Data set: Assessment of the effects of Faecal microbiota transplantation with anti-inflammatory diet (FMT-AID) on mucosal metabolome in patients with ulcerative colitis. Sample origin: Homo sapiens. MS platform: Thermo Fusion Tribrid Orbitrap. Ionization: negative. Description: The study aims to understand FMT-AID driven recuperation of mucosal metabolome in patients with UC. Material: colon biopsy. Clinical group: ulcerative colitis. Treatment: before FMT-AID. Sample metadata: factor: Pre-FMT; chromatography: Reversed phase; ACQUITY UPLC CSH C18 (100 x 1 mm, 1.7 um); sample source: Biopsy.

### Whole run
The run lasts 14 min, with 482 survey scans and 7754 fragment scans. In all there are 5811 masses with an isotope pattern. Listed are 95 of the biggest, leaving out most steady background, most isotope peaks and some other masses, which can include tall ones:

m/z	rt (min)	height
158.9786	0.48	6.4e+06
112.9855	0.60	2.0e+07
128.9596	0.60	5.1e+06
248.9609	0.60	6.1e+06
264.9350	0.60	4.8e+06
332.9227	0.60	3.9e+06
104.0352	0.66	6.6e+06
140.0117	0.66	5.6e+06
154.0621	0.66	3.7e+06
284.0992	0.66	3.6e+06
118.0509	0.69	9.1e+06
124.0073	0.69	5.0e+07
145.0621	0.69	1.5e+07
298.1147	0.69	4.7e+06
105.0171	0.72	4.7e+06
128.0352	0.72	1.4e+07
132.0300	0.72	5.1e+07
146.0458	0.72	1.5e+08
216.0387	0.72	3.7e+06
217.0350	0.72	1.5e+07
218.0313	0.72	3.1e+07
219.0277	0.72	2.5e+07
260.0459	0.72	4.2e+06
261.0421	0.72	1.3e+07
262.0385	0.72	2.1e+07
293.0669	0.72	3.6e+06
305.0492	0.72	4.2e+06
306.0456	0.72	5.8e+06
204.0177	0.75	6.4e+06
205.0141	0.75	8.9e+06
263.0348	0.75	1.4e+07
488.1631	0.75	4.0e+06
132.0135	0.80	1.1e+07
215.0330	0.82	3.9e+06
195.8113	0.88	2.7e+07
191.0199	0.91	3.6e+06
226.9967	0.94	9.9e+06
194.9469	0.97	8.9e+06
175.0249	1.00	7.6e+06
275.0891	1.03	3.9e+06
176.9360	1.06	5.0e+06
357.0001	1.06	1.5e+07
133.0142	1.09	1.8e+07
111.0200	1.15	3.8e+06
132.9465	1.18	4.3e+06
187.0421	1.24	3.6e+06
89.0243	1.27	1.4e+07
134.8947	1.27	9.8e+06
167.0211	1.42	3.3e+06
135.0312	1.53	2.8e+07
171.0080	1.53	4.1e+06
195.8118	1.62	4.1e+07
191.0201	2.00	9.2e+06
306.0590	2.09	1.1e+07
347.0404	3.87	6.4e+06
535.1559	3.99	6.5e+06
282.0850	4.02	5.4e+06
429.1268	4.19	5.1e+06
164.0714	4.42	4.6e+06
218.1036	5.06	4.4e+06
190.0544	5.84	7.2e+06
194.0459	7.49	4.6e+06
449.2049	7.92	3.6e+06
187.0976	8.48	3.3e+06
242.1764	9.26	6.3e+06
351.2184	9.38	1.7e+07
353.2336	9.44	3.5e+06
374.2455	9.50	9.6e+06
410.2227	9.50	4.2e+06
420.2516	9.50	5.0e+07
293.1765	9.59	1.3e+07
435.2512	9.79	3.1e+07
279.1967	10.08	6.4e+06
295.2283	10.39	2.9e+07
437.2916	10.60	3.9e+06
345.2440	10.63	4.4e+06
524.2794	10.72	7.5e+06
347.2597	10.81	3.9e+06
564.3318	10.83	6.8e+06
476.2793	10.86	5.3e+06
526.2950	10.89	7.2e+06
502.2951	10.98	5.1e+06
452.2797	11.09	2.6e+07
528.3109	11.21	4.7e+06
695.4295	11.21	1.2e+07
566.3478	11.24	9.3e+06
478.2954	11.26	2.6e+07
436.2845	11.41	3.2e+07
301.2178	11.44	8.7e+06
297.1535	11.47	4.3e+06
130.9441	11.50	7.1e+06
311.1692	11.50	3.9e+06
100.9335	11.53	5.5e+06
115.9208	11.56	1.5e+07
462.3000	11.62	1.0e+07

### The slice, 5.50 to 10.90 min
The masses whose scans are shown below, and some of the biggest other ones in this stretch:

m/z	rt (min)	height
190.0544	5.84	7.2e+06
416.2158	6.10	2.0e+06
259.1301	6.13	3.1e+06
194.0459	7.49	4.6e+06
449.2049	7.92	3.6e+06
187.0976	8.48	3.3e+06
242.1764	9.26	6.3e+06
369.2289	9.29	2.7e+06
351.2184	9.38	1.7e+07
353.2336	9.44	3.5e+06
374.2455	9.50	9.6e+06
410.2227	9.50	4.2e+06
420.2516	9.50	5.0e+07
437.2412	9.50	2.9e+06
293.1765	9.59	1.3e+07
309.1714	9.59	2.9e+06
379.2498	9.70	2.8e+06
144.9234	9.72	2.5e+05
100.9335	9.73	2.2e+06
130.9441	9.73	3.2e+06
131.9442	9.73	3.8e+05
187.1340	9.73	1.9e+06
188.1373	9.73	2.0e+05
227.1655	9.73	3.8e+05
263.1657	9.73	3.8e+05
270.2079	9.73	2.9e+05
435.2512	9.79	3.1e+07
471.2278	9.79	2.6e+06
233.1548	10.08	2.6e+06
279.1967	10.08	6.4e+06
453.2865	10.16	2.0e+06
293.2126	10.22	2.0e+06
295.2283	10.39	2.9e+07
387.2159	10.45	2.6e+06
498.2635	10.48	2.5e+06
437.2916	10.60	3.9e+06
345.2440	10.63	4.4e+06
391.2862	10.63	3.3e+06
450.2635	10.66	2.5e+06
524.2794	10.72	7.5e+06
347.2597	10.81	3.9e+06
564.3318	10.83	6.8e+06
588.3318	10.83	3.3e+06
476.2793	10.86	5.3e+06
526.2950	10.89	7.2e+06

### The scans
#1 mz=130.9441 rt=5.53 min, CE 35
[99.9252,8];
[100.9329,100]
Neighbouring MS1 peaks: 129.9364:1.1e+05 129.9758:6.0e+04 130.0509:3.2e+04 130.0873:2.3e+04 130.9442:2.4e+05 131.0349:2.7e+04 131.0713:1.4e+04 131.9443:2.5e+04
Likely inorganic or metal-containing ion. Confidence 0.80.

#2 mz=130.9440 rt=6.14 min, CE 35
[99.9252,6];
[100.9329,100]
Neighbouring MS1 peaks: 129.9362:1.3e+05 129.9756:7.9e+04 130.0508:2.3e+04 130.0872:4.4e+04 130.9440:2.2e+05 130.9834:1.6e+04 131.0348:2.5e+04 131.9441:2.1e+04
Likely inorganic or metal-containing ion. Confidence 0.80.

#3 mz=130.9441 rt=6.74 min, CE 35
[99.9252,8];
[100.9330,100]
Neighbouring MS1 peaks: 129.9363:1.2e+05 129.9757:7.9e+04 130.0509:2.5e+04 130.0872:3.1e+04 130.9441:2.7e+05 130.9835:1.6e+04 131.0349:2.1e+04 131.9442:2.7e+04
Likely inorganic or metal-containing ion. Confidence 0.80.

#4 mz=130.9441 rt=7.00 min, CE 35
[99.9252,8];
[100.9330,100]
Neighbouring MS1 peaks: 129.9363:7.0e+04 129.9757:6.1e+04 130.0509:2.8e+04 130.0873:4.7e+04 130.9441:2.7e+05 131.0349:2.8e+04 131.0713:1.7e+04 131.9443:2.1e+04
Likely inorganic or metal-containing ion. Confidence 0.80.

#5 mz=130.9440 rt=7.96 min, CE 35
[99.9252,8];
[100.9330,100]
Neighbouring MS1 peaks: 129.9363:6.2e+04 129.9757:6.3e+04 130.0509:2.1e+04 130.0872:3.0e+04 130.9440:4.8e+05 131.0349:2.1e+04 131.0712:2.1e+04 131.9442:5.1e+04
Likely inorganic or metal-containing ion. Confidence 0.80.

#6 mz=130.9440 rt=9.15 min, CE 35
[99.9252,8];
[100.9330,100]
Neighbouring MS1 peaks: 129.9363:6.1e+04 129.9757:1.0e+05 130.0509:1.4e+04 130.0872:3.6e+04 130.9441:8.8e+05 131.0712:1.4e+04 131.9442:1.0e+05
Likely inorganic or metal-containing ion. Confidence 0.80.

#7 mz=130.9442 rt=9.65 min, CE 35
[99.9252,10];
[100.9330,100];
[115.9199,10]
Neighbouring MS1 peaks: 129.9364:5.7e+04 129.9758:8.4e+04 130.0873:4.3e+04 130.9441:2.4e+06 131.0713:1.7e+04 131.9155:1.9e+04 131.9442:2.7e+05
Likely inorganic or metal-containing ion. Confidence 0.80.

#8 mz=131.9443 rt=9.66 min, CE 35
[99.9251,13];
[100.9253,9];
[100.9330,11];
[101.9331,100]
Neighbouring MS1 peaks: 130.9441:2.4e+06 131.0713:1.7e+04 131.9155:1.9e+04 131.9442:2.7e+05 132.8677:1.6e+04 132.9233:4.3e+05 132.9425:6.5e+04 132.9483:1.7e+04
Likely inorganic or metal-containing ion. Confidence 0.80.

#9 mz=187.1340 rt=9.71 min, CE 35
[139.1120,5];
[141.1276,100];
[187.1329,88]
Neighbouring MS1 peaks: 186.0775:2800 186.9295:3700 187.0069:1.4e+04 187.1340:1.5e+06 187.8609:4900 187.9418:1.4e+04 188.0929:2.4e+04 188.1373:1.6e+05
The ion is C10H19O3-. Confidence 1.00.
Annotated peaks:
  m/z 139.1120 C9H15O- loss of CH4O2
  m/z 141.1276 C9H17O- loss of CH2O2
  m/z 187.1329 precursor

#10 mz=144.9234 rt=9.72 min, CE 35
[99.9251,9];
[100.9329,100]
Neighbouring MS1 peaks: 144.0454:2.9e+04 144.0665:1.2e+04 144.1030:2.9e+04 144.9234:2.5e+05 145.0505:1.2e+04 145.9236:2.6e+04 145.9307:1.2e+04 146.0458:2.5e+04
Likely inorganic or metal-containing ion. Confidence 0.80.

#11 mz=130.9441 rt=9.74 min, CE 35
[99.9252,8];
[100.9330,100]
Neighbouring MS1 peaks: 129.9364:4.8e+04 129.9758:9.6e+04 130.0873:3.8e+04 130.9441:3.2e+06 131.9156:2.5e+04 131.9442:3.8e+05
Likely inorganic or metal-containing ion. Confidence 0.80.

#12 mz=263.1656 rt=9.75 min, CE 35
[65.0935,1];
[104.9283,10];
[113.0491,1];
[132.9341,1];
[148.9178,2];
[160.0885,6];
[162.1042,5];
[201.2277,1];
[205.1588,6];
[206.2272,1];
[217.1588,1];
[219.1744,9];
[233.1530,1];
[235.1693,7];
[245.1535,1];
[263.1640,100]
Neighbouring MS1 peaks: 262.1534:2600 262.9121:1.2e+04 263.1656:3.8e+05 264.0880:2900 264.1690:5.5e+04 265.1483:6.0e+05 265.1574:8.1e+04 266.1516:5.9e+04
The ion is C16H23O3-. Possibly formed in the source. Confidence 0.99.
Annotated peaks:
  m/z 160.0885 C11H12O-•
  m/z 162.1042 C11H14O-•
  m/z 205.1588 C14H21O- loss of C2H2O2
  m/z 217.1588 C15H21O- loss of CH2O2
  m/z 219.1744 C15H23O- loss of CO2
  m/z 233.1530 C15H21O2- loss of CH2O
  m/z 235.1693 C15H23O2- loss of CO
  m/z 245.1535 C16H21O2- loss of H2O
  m/z 263.1640 precursor

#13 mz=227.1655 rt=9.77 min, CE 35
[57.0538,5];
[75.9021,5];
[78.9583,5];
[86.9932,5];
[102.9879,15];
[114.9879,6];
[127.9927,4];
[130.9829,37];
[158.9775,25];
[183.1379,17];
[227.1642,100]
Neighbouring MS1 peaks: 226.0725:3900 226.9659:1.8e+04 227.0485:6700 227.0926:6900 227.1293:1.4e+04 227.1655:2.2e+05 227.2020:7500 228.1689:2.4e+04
Tentative composition C13H23O3-.

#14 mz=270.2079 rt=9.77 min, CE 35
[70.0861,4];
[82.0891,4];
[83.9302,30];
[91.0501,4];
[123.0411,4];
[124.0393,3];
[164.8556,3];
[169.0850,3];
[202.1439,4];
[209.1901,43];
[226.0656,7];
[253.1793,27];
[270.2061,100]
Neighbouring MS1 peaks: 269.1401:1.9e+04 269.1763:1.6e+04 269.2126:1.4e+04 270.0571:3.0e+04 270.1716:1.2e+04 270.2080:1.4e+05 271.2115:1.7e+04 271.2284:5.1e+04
Likely formula C15H29NO3 ([M-H]-, ion C15H28NO3-). Confidence 0.96.
Annotated peaks:
  m/z 124.0393 C6H6NO2-
  m/z 202.1439 C10H20NO3- loss of C5H8
  m/z 209.1901 C14H25O- loss of CH3NO2
  m/z 253.1793 C15H25O3- loss of NH3
  m/z 270.2061 precursor
Chance of each structure for C15H29NO3 [M-H]-:
  20% 15-amino-15-oxopentadecanoic acid, NC(=O)CCCCCCCCCCCCCC(=O)O (in silico)
  80% other

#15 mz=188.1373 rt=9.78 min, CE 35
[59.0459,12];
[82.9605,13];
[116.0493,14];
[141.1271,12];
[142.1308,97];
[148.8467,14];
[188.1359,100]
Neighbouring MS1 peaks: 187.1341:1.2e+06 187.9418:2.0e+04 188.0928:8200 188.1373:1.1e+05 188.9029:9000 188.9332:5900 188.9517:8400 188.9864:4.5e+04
Tentative composition C10H19O3-. What was isolated is the M+1 isotope of that ion.

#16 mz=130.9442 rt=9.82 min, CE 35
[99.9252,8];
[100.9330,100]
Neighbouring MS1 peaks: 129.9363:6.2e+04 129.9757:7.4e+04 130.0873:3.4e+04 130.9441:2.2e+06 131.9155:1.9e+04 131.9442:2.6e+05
Likely inorganic or metal-containing ion. Confidence 0.80.

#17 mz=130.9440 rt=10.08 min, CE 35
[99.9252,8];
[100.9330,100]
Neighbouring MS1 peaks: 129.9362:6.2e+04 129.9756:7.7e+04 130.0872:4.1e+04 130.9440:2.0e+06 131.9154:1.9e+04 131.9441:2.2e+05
Likely inorganic or metal-containing ion. Confidence 0.80.

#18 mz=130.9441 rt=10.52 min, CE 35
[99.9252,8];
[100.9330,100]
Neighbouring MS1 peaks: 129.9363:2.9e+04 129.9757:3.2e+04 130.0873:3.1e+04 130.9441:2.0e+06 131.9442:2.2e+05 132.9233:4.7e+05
Likely inorganic or metal-containing ion. Confidence 0.80.

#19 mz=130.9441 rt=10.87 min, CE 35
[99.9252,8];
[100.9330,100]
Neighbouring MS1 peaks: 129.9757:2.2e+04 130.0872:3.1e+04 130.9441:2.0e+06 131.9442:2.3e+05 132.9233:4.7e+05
Likely inorganic or metal-containing ion. Confidence 0.80.

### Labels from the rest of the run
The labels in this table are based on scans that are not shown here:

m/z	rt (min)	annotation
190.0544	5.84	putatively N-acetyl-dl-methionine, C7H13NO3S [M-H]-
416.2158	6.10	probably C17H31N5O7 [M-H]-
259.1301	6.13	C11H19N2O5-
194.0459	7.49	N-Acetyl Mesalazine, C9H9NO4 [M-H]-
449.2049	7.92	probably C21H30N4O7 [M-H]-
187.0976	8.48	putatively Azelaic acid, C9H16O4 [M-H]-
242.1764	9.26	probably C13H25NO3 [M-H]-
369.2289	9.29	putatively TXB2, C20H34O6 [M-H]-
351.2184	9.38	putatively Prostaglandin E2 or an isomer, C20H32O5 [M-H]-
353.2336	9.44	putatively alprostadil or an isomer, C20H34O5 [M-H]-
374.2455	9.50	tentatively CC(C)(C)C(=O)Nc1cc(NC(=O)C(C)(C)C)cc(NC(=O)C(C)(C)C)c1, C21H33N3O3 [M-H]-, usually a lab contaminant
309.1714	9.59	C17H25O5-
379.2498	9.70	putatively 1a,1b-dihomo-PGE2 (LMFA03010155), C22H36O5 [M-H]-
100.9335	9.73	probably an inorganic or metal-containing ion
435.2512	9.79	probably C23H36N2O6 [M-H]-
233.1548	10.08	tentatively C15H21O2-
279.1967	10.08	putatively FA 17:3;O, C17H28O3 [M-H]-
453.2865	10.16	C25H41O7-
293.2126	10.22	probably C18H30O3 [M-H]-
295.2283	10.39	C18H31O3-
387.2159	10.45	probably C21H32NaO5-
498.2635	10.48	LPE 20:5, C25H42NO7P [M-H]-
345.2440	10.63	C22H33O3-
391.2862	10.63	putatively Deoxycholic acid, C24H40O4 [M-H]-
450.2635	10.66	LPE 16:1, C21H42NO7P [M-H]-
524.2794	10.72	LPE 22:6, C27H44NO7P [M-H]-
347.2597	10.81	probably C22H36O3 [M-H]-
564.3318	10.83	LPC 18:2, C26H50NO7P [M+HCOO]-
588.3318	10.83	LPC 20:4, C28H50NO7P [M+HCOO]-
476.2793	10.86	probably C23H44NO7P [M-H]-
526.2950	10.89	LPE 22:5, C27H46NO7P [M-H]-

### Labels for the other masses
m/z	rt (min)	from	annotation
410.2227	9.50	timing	probably [M+Cl]- of the molecule that gives 374.2455 (C21H33N3O3), usually a lab contaminant
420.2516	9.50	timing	probably [M+HCOO]- of the molecule that gives 374.2455 (C21H33N3O3), usually a lab contaminant
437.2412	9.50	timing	probably [M+NO3]- of the molecule that gives 374.2455 (C21H33N3O3), usually a lab contaminant
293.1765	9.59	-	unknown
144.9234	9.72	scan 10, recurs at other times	probably an inorganic or metal-containing ion (perhaps background, or a peak's tail)
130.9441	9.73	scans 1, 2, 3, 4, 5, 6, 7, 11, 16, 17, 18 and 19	probably an inorganic or metal-containing ion
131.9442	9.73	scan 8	probably an inorganic or metal-containing ion
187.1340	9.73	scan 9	C10H19O3-
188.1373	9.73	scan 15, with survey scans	probably an isotope peak of 187.1340
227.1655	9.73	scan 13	tentatively C13H23O3-
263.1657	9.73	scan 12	C16H23O3-
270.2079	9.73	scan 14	probably C15H29NO3 [M-H]-
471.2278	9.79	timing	probably [M+Cl]- of the molecule that gives 435.2512 (C23H36N2O6)
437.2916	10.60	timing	probably [M+HCOO]- of the molecule that gives 391.2862 (putatively Deoxycholic acid)

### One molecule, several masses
- At 9.50 min, 4 masses probably come from one molecule, tentatively CC(C)(C)C(=O)Nc1cc(NC(=O)C(C)(C)C)cc(NC(=O)C(C)(C)C)c1 (C21H33N3O3), usually a lab contaminant: 374.2455 [M-H]-, 420.2516 [M+HCOO]-, 410.2227 [M+Cl]- and 437.2412 [M+NO3]-.
- At 9.79 min, 2 masses probably come from one molecule, C23H36N2O6: 435.2512 [M-H]- and 471.2278 [M+Cl]-.
- At 10.63 min, 2 masses probably come from one molecule, putatively Deoxycholic acid (C24H40O4): 391.2862 [M-H]- and 437.2916 [M+HCOO]-.